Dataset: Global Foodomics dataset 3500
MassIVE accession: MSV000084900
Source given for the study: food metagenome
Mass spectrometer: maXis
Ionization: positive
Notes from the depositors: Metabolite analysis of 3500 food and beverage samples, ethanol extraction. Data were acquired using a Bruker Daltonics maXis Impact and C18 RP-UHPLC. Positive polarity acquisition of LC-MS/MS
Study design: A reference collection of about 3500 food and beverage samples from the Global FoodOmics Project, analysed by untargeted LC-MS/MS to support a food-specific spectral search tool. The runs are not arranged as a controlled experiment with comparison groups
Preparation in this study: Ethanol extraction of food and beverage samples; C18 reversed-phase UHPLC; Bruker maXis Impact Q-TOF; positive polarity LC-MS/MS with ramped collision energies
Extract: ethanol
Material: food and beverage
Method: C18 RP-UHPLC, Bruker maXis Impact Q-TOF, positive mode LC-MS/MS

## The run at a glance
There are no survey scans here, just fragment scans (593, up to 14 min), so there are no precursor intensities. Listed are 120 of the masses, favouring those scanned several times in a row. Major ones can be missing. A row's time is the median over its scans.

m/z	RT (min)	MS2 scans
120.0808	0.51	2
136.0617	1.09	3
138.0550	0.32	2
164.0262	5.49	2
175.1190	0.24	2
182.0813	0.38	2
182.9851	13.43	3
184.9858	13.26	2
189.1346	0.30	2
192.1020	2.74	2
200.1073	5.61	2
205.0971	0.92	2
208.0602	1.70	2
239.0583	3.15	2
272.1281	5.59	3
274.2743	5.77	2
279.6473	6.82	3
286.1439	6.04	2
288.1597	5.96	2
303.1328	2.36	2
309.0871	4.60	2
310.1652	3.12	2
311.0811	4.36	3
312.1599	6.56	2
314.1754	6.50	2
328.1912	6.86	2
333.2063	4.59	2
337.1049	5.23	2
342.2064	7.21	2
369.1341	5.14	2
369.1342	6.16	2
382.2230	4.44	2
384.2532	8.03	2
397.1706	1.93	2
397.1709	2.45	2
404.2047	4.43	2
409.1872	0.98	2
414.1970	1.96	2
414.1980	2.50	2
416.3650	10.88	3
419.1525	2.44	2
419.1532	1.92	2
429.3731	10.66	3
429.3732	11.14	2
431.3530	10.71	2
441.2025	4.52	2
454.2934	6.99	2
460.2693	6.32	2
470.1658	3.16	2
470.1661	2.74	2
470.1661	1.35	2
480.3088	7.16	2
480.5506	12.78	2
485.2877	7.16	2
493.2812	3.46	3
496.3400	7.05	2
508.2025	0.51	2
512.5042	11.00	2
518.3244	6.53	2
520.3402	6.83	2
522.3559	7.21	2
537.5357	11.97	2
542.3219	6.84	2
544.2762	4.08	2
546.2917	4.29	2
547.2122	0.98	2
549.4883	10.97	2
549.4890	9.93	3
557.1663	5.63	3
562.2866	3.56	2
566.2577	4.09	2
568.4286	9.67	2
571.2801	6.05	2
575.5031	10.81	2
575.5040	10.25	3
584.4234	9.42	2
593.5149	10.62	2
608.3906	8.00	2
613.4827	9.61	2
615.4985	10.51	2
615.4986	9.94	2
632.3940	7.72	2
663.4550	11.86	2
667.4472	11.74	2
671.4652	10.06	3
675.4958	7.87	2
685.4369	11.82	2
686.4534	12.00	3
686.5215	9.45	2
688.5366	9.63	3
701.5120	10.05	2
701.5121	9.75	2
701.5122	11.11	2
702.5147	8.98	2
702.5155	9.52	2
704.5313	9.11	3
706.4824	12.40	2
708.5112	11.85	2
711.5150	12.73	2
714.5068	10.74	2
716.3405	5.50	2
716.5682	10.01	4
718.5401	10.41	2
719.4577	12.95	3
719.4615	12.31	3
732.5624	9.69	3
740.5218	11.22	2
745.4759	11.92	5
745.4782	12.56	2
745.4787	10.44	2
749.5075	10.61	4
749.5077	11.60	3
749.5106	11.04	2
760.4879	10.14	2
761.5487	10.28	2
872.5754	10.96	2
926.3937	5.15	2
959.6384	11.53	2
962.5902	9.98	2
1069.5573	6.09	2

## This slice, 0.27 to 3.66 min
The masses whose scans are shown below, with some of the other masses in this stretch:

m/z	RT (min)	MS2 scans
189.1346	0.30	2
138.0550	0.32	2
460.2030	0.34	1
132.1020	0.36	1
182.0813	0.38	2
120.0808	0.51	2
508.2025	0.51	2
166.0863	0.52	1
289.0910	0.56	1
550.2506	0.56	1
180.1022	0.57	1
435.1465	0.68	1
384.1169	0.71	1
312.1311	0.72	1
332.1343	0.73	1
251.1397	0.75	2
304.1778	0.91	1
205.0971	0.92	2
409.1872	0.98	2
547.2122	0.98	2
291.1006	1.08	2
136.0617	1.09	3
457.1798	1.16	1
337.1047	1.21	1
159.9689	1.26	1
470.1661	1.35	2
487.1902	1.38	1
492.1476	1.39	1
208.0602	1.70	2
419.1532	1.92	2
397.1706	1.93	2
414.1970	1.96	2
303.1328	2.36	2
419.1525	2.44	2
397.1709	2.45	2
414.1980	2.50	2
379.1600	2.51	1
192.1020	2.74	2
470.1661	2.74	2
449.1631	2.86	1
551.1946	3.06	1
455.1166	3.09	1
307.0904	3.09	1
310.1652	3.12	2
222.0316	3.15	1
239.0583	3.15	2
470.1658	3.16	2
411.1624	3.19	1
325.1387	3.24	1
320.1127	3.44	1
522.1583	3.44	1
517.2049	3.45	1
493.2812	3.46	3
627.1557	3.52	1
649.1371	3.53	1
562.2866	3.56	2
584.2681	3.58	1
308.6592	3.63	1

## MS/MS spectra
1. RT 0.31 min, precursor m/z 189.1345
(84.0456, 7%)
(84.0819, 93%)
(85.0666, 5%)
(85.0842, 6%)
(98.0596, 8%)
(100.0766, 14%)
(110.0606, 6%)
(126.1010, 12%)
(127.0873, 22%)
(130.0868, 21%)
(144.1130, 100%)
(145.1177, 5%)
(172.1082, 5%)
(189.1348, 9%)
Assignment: Ion formula C7H17N4O2+; adduct and structure open. Class: Carboxylic acids and derivatives. A better scan would help confirm this.
Peak assignments: m/z 189.1348 precursor; m/z 172.1082 C7H14N3O2+ (NH3 lost); m/z 144.1130 C6H14N3O+ (CH3NO lost); m/z 130.0868 C6H12NO2+ (CH5N3 lost); m/z 127.0873 C6H11N2O+ (CH6N2O lost); m/z 110.0606 C6H8NO+; m/z 100.0766 C5H10NO+ (C2H7N3O lost); m/z 98.0596 C5H8NO+ (C2H9N3O lost)

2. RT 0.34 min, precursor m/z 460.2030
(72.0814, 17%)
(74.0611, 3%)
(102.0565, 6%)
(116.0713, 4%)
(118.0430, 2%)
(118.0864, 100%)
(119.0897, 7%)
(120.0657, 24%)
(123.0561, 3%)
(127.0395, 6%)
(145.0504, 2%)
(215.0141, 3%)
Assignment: By mass alone: 127.0395 C6H7O3+, 120.0657 C4H10NO3+, 118.0864 C5H12NO2+. No confident formula. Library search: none.

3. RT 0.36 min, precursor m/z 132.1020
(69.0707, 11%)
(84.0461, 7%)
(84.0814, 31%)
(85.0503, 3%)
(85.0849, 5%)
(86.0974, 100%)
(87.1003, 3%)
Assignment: Likely formula C6H13NO2 ([M+H]+, ion C6H14NO2+). Class: Carboxylic acids and derivatives. A better scan would help confirm this.
Candidates for C6H13NO2 [M+H]+, with the chance of each: Leucine, CC(C)CC(N)C(=O)O: 0.05; Isoleucine, CCC(C)C(N)C(=O)O: 0.05; other: 0.90
Peak assignments: m/z 86.0974 C5H12N+ (CH2O2 lost); m/z 84.0814 C5H10N+ (CH4O2 lost); m/z 69.0707 C5H9+ (CH5NO2 lost)

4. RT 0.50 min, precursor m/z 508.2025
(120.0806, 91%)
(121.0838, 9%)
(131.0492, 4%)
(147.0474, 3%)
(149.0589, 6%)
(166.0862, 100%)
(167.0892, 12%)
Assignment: Best ion formula, uncertain: C21H34NO13+. This ion alone may not settle the call.
Peak assignments: m/z 166.0862 C9H12NO2+; m/z 149.0589 C9H9O2+; m/z 120.0806 C8H10N+

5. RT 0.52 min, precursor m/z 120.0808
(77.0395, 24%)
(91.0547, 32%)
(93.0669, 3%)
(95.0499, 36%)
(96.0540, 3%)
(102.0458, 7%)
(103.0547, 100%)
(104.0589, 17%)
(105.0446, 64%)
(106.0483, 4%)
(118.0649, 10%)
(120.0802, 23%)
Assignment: Ion formula C8H10N+; adduct and structure open. A better scan would help confirm this.
Peak assignments: m/z 120.0802 precursor; m/z 103.0547 C8H7+ (NH3 lost); m/z 91.0547 C7H7+ (CH3N lost); m/z 77.0395 C6H5+ (C2H5N lost)

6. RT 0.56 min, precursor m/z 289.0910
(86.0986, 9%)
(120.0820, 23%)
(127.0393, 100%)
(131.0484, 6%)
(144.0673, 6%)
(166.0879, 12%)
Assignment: By mass alone: 127.0393 C6H7O3+. Candidate ion formulas, none certain: C12H17O8+ 0.10. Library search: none.

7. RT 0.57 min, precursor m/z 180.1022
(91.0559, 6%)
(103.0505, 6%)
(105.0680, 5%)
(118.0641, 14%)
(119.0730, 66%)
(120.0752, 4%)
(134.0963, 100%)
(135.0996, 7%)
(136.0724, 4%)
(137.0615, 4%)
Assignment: Ion formula C10H14NO2+; adduct and structure open. This ion alone may not settle the call.
Peak assignments: m/z 134.0963 C9H12N+ (CH2O2 lost); m/z 119.0730 C8H9N+•

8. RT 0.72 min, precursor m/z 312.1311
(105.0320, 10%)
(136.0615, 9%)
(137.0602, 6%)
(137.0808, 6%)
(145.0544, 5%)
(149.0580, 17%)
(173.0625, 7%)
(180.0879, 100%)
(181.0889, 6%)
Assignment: [M+H]+ of C12H17N5O5; a weak lead is N2,N2-Dimethylguanosine, CN(C)c1nc2c(ncn2C2OC(CO)C(O)C2O)c(=O)[nH]1 or something close to it.
Candidates for C12H17N5O5 [M+H]+, with the chance of each: N2,N2-Dimethylguanosine, CN(C)c1nc2c(ncn2C2OC(CO)C(O)C2O)c(=O)[nH]1: 0.47; other: 0.53
Peak assignments: m/z 180.0879 C7H10N5O+; m/z 149.0580 C7H7N3O+•; m/z 137.0808 C5H13O4+; m/z 137.0602 C8H9O2+; m/z 105.0320 C5H3N3+•

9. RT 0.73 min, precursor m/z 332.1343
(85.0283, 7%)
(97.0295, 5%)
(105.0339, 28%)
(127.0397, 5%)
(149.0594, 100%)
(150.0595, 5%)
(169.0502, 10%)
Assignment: Formula only (level 4): ion C14H22NO8+; adduct uncertain.
Peak assignments: m/z 169.0502 C8H9O4+; m/z 149.0594 C9H9O2+; m/z 127.0397 C6H7O3+; m/z 105.0339 C7H5O+; m/z 85.0283 C4H5O2+

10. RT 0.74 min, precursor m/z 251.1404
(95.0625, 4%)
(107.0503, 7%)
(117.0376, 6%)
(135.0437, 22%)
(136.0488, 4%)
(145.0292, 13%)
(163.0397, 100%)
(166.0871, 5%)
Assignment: Likely Caffeoyl putrescin, NCCCCNC(=O)C=Cc1ccc(O)c(O)c1 (C13H18N2O3, [M+H]+). Class: Cinnamic acids and derivatives.
Candidates for C13H18N2O3 [M+H]+, with the chance of each: Caffeoyl putrescin, NCCCCNC(=O)C=Cc1ccc(O)c(O)c1: 0.87; other: 0.13
Peak assignments: m/z 166.0871 C9H12NO2+ (C4H7NO lost); m/z 163.0397 C9H7O3+ caffeoyl acylium; m/z 135.0437 C8H7O2+ (*C=Cc1ccc(O)c(O)c1)

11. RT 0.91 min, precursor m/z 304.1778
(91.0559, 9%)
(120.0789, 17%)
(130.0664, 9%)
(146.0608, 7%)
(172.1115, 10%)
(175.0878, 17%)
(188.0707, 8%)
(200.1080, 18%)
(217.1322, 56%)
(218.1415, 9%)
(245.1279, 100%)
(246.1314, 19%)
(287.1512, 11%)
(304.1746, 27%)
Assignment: [M+H]+ of C15H21N5O2; probably N=C(N)NCCCC1NC(=O)C(Cc2ccccc2)NC1=O or a near isomer. Class: Carboxylic acids and derivatives.
Peak assignments: m/z 304.1746 precursor; m/z 287.1512 C15H19N4O2+ (NH3 lost); m/z 245.1279 C14H17N2O2+ (CH5N3 lost); m/z 217.1322 C11H15N5+•; m/z 200.1080 C13H14NO+; m/z 188.0707 C11H10NO2+; m/z 172.1115 C12H14N+; m/z 146.0608 C9H8NO+

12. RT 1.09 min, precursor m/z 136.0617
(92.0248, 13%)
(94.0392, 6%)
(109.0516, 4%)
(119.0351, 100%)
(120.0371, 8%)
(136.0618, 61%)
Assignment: Ion formula C5H6N5+; adduct and structure open.
Peak assignments: m/z 136.0618 precursor; m/z 119.0351 C5H3N4+ (NH3 lost); m/z 94.0392 C4H4N3+ (CH2N2 lost); m/z 92.0248 C4H2N3+ (CH4N2 lost)

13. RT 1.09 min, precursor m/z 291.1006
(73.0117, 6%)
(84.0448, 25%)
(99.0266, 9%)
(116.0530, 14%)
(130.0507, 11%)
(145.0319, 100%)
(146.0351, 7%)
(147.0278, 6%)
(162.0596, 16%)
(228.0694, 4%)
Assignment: Tentatively CC=CSCC(NC(=O)CCC(N)C(=O)O)C(=O)O (C11H18N2O5S, [M+H]+). Class: Carboxylic acids and derivatives.
Candidates for C11H18N2O5S [M+H]+, with the chance of each: CC=CSCC(NC(=O)CCC(N)C(=O)O)C(=O)O: 0.65; other: 0.35
Peak assignments: m/z 228.0694 C10H14NO3S+ (CH5NO2 lost); m/z 145.0319 C6H9O2S+; m/z 130.0507 C5H8NO3+; m/z 116.0530 C5H10NS+; m/z 99.0266 C5H7S+; m/z 84.0448 C4H6NO+

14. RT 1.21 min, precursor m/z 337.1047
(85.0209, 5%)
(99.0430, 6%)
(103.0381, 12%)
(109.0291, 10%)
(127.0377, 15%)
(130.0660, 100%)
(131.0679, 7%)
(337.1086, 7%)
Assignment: Best ion formula, uncertain: C18H18NaO5+. This ion alone may not settle the call. Some main peaks are unassigned, so the spectrum may be mixed.

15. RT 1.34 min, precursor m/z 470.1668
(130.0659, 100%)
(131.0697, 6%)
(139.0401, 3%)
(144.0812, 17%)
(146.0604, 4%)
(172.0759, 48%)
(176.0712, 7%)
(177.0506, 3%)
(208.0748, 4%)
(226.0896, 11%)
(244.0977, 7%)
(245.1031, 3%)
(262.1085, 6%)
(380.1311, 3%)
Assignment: Likely formula C21H27NO11 ([M+H]+, ion C21H28NO11+).
Candidates for C21H27NO11 [M+H]+, with the chance of each: O=C(Cc1cn(C2OC(CO)C(O)C2O)c2ccccc12)OCC1OC(O)C(O)C(O)C1O (in silico): 0.09; O=C(O)Cc1cn(C2OCC(O)C(O)C2OC2OC(CO)C(O)C(O)C2O)c2ccccc12: 0.04; O=C(Cc1cn(C2OC(CO)C(O)C2O)c2ccccc12)OC1OC(CO)C(O)C(O)C1O (in silico): 0.03; other: 0.84
Peak assignments: m/z 244.0977 C14H14NO3+; m/z 176.0712 C10H10NO2+; m/z 172.0759 C11H10NO+; m/z 146.0604 C9H8NO+; m/z 144.0812 C10H10N+; m/z 130.0659 C9H8N+

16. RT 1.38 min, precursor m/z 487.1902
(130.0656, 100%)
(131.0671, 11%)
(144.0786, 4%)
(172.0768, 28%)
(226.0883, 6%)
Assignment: Likely formula C21H27NO11 ([M+NH4]+, ion C21H31N2O11+).
Peak assignments: m/z 172.0768 C11H10NO+; m/z 130.0656 C9H8N+

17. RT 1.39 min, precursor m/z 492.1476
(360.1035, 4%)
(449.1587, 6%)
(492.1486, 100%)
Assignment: Comes out with scan 15, and together they fit one molecule, C21H27NO11, as [M+H]+ there and [M+Na]+ here. So this ion is probably C21H27NNaO11+.

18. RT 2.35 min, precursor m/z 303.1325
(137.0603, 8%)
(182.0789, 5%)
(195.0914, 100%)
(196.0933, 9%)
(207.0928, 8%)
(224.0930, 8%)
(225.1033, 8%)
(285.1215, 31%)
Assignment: Mass differences fit H2O to 285.1215. By mass alone: 137.0603 C8H9O2+. No confident formula. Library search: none.

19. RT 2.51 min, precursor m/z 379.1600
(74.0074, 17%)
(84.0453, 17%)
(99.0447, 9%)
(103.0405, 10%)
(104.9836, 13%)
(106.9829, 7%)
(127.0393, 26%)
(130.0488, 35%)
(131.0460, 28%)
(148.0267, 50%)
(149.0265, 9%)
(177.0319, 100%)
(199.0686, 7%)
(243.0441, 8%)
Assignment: Ion formula C16H27O10+; adduct and structure open. This ion alone may not settle the call. Some main peaks are unassigned, so the spectrum may be mixed.

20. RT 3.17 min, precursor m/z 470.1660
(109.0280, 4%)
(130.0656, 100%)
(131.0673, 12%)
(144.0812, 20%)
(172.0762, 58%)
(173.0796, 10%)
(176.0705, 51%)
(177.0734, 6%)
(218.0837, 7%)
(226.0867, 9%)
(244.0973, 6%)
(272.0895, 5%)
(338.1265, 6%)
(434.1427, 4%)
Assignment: Likely formula C21H27NO11 ([M+H]+, ion C21H28NO11+).
Candidates for C21H27NO11 [M+H]+, with the chance of each: O=C(Cc1cn(C2OC(CO)C(O)C2O)c2ccccc12)OCC1OC(O)C(O)C(O)C1O (in silico): 0.09; O=C(O)Cc1cn(C2OCC(O)C(O)C2OC2OC(CO)C(O)C(O)C2O)c2ccccc12: 0.04; O=C(Cc1cn(C2OC(CO)C(O)C2O)c2ccccc12)OC1OC(CO)C(O)C(O)C1O (in silico): 0.03; other: 0.84
Peak assignments: m/z 244.0973 C14H14NO3+; m/z 226.0867 C14H12NO2+; m/z 176.0705 C10H10NO2+; m/z 172.0762 C11H10NO+; m/z 144.0812 C10H10N+; m/z 130.0656 C9H8N+; m/z 109.0280 C6H5O2+

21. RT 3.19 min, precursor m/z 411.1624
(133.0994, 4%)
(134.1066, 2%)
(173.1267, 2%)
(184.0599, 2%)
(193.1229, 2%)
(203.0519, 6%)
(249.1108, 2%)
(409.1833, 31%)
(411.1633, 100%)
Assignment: Likely formula C18H28O9 ([M+Na]+, ion C18H28NaO9+).

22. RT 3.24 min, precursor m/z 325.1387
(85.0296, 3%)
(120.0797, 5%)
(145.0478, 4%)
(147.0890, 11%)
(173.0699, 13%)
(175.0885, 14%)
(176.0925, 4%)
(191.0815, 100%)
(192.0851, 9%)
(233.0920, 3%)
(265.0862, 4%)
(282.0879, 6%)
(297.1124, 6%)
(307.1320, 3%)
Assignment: Tentatively Quinoxalinedione + 2Methyl +, Cc1cc2[nH]c(=O)c(=O)n(CC(O)C(O)C(O)CO)c2cc1C (C15H20N2O6, [M+H]+). A better scan would help confirm this.
Candidates for C15H20N2O6 [M+H]+, with the chance of each: Quinoxalinedione + 2Methyl +, Cc1cc2[nH]c(=O)c(=O)n(CC(O)C(O)C(O)CO)c2cc1C: 0.68; Cc1cc2[nH]c(=O)c(=O)[nH]c2c(CC(O)C(O)C(O)CO)c1C: 0.04; other: 0.28
Peak assignments: m/z 191.0815 C10H11N2O2+

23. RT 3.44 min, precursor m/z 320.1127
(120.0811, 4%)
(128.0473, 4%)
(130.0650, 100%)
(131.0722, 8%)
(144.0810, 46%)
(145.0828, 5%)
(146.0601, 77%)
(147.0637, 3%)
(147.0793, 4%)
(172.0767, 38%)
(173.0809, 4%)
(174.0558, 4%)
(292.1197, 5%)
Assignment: Ion formula C16H18NO6+; adduct and structure open.
Peak assignments: m/z 174.0558 C10H8NO2+; m/z 172.0767 C11H10NO+; m/z 146.0601 C9H8NO+; m/z 144.0810 C10H10N+; m/z 130.0650 C9H8N+; m/z 120.0811 C8H10N+

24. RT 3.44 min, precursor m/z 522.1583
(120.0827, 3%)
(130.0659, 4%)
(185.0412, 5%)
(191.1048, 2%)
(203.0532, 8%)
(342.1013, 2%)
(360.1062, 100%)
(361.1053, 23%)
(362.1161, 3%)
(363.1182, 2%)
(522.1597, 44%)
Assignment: Likely formula C22H29NO12 ([M+Na]+, ion C22H29NNaO12+). Class: Indoles and derivatives.
Candidates for C22H29NO12 [M+Na]+, with the chance of each: O=C(Cc1c[nH]c2ccccc12)OC1C(O)C(O)C(O)C(OC2OC(CO)C(O)C(O)C2O)C1O: 0.08; O=C(Cc1c[nH]c2ccccc12)OC1C(OC2(CO)OC(CO)C(O)C2O)OC(CO)C(O)C1O (in silico): 0.05; O=C(Cc1c[nH]c2ccccc12)OCC1OC(OC2(CO)OC(CO)C(O)C2O)C(O)C(O)C1O: 0.05; other: 0.82
Peak assignments: m/z 522.1597 precursor; m/z 360.1062 C16H19NNaO7+; m/z 203.0532 C6H12NaO6+; m/z 185.0412 C6H10NaO5+; m/z 130.0659 C9H8N+

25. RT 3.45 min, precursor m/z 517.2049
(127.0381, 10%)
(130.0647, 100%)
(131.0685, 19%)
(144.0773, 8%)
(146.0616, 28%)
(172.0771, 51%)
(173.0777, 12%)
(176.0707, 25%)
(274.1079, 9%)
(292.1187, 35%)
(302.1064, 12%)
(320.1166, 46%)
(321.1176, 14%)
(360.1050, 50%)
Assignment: Comes out with scan 24, and together they fit one molecule, C22H29NO12, as [M+Na]+ there and [M+NH4]+ here. So this ion is probably C22H33N2O12+.
Peak assignments: m/z 360.1050 C15H20O10+•; m/z 320.1166 C19H16N2O3+•; m/z 292.1187 C15H18NO5+; m/z 274.1079 C15H16NO4+; m/z 176.0707 C10H10NO2+; m/z 130.0647 C9H8N+; m/z 127.0381 C6H7O3+

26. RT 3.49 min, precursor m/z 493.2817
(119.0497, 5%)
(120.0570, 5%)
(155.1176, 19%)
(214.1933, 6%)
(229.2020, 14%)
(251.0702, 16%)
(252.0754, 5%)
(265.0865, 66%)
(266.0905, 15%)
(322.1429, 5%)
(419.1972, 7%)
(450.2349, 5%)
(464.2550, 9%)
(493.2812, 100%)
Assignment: [M+H]+ of C28H36N4O4; a weak lead is O=C1C2c3cc(ccc3OC2c2ccc(O)cc2)C2CC(O)=NCCCN1CCCCNCCCN2 or something close to it.
Candidates for C28H36N4O4 [M+H]+, with the chance of each: O=C1C2c3cc(ccc3OC2c2ccc(O)cc2)C2CC(O)=NCCCN1CCCCNCCCN2: 0.35; O=C1CC2NCCCNCCCCN(CCCN1)C(=O)C=Cc1ccc(O)c(c1)Oc1ccc2cc1: 0.12; O=C1CC2NCCCNCCCCN(CCCN1)C(=O)C1c3c(cccc32)OC1c1ccc(O)cc1: 0.11; O=C1CC2NCCCCNCCCN(CCCN1)C(=O)C1c3cc2ccc3OC1c1ccc(O)cc1: 0.06; other: 0.36
Peak assignments: m/z 493.2812 precursor; m/z 464.2550 C27H34N3O4+ (CH3N lost); m/z 419.1972 C25H27N2O4+ (C3H10N2 lost); m/z 265.0865 C17H13O3+; m/z 251.0702 C16H11O3+; m/z 229.2020 C11H25N4O+; m/z 155.1176 C8H15N2O+; m/z 119.0497 C8H7O+

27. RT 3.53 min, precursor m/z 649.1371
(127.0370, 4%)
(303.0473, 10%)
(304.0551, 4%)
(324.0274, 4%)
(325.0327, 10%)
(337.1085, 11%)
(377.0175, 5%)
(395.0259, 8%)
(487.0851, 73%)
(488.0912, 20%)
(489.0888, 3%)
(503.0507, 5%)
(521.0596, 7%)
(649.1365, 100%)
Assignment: [M+Na]+ of C27H30O17; a weak lead is q-Gal-glu, O=c1c(OC2OC(CO)C(O)C(O)C2O)c(-c2ccc(O)c(O)c2)oc2cc(OC3OC(CO)C(O)C(O)C3O)cc(O)c12 or something close to it. Class: Flavonoids.
Candidates for C27H30O17 [M+Na]+, with the chance of each: q-Gal-glu, O=c1c(OC2OC(CO)C(O)C(O)C2O)c(-c2ccc(O)c(O)c2)oc2cc(OC3OC(CO)C(O)C(O)C3O)cc(O)c12: 0.10; other: 0.90
Peak assignments: m/z 649.1365 precursor; m/z 487.0851 C21H20NaO12+; m/z 395.0259 C16H11O12+; m/z 325.0327 C15H10NaO7+; m/z 303.0473 C13H12NaO7+; m/z 127.0370 C4H8NaO3+

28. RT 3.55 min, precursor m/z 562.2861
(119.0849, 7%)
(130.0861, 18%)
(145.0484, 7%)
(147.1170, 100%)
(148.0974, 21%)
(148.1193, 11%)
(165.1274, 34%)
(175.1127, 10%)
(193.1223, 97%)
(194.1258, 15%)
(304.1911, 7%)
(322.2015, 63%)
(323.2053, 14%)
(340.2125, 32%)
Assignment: Best ion formula, uncertain: C26H44NO12+.
Peak assignments: m/z 340.2125 C18H30NO5+; m/z 322.2015 C18H28NO4+; m/z 304.1911 C18H26NO3+; m/z 193.1223 C12H17O2+; m/z 175.1127 C12H15O+; m/z 165.1274 C11H17O+; m/z 148.0974 C6H14NO3+; m/z 147.1170 C11H15+; m/z 130.0861 C6H12NO2+; m/z 119.0849 C9H11+

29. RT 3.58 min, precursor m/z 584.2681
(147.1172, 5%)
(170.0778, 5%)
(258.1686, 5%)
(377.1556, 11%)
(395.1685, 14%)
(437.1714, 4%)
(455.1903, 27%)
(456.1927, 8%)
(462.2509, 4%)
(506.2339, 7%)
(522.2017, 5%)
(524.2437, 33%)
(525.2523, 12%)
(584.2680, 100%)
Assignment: Likely formula C26H43NO12 ([M+Na]+, ion C26H43NNaO12+).

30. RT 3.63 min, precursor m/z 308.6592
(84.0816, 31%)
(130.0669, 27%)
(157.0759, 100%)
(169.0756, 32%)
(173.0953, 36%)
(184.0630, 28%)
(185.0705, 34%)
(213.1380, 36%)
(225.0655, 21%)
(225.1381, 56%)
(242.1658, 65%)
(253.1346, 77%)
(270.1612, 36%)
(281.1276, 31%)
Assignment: No confident formula. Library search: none.

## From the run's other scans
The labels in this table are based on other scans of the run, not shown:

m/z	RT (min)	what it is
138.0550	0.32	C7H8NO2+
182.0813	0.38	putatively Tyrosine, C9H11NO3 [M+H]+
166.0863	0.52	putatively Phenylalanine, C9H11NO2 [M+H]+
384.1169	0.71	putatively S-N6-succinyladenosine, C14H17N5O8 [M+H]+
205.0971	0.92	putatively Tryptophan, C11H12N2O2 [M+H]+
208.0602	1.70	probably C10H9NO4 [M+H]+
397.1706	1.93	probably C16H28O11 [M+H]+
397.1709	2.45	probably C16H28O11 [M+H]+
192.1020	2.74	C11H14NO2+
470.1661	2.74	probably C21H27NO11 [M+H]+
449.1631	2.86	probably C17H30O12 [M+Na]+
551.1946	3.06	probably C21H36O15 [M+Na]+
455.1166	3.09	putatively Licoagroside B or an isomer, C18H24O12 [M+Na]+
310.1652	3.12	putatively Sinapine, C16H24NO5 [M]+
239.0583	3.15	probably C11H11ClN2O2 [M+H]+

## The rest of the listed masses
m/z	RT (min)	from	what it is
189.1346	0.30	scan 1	probably C7H17N4O2+
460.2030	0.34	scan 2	not assigned
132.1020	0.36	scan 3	probably C6H13NO2 [M+H]+
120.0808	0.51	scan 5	probably C8H10N+
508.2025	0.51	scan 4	tentatively C21H34NO13+
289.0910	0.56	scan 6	not assigned
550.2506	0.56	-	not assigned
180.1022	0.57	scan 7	probably C10H14NO2+
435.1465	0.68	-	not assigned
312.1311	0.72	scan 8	tentatively N2,N2-Dimethylguanosine or an isomer, C12H17N5O5 [M+H]+
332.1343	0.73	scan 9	C14H22NO8+
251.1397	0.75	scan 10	likely Caffeoyl putrescin, C13H18N2O3 [M+H]+
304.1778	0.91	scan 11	likely N=C(N)NCCCC1NC(=O)C(Cc2ccccc2)NC1=O or an isomer, C15H21N5O2 [M+H]+
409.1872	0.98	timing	probably [2M+H]+ of the molecule that gives 205.0971 (putatively Tryptophan)
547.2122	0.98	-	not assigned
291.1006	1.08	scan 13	tentatively CC=CSCC(NC(=O)CCC(N)C(=O)O)C(=O)O, C11H18N2O5S [M+H]+
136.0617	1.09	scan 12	C5H6N5+
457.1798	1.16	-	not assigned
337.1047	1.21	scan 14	tentatively C18H18NaO5+ (the spectrum may be mixed)
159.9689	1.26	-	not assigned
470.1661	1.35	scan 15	probably C21H27NO11 [M+H]+
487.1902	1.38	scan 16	probably C21H27NO11 [M+NH4]+
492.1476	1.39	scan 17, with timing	probably [M+Na]+ of the molecule that gives 470.1661 (C21H27NO11)
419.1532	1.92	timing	probably [M+Na]+ of the molecule that gives 397.1706 (C16H28O11)
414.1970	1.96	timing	probably [M+NH4]+ of the molecule that gives 397.1706 (C16H28O11)
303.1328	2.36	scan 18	not assigned
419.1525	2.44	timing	probably [M+Na]+ of the molecule that gives 397.1709 (C16H28O11)
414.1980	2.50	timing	probably [M+NH4]+ of the molecule that gives 397.1709 (C16H28O11)
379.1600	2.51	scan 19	probably C16H27O10+ (the spectrum may be mixed)
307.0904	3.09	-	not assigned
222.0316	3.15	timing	probably [M+H-NH3]+ of the molecule that gives 239.0583 (C11H11ClN2O2)
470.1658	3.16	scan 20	probably C21H27NO11 [M+H]+
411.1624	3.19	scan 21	probably C18H28O9 [M+Na]+
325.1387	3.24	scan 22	tentatively Quinoxalinedione + 2Methyl +, C15H20N2O6 [M+H]+
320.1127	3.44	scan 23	C16H18NO6+
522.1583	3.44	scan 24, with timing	probably [M+Na]+ of the molecule that gives 517.2049 (C22H29NO12)
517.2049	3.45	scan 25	probably C22H29NO12 [M+NH4]+
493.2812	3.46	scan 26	tentatively O=C1C2c3cc(ccc3OC2c2ccc(O)cc2)C2CC(O)=NCCCN1CCCCNCCCN2 or an isomer, C28H36N4O4 [M+H]+
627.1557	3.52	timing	probably [M+H]+ of the molecule that gives 649.1371 (tentatively q-Gal-glu or an isomer)
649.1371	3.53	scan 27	tentatively q-Gal-glu or an isomer, C27H30O17 [M+Na]+
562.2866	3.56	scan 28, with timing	probably [M+H]+ of the molecule that gives 584.2681 (C26H43NO12)
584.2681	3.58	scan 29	probably C26H43NO12 [M+Na]+
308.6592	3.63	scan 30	not assigned

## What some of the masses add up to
- At 0.92 min, 2 masses probably come from one molecule, putatively Tryptophan (C11H12N2O2): 205.0971 [M+H]+ and 409.1872 [2M+H]+.
- At 1.35 min, 2 masses probably come from one molecule, C21H27NO11: 470.1661 [M+H]+ and 492.1476 [M+Na]+.
- At 1.93 min, 3 masses probably come from one molecule, C16H28O11: 397.1706 [M+H]+, 419.1532 [M+Na]+ and 414.1970 [M+NH4]+.
- At 2.45 min, 3 masses probably come from one molecule, C16H28O11: 397.1709 [M+H]+, 419.1525 [M+Na]+ and 414.1980 [M+NH4]+.
- At 3.15 min, 2 masses probably come from one molecule, C11H11ClN2O2: 239.0583 [M+H]+ and 222.0316 [M+H-NH3]+.
- At 3.45 min, 2 masses probably come from one molecule, C22H29NO12: 517.2049 [M+NH4]+ and 522.1583 [M+Na]+.
- At 3.53 min, 2 masses probably come from one molecule, tentatively q-Gal-glu or an isomer (C27H30O17): 649.1371 [M+Na]+ and 627.1557 [M+H]+.
- At 3.58 min, 2 masses probably come from one molecule, C26H43NO12: 584.2681 [M+Na]+ and 562.2866 [M+H]+.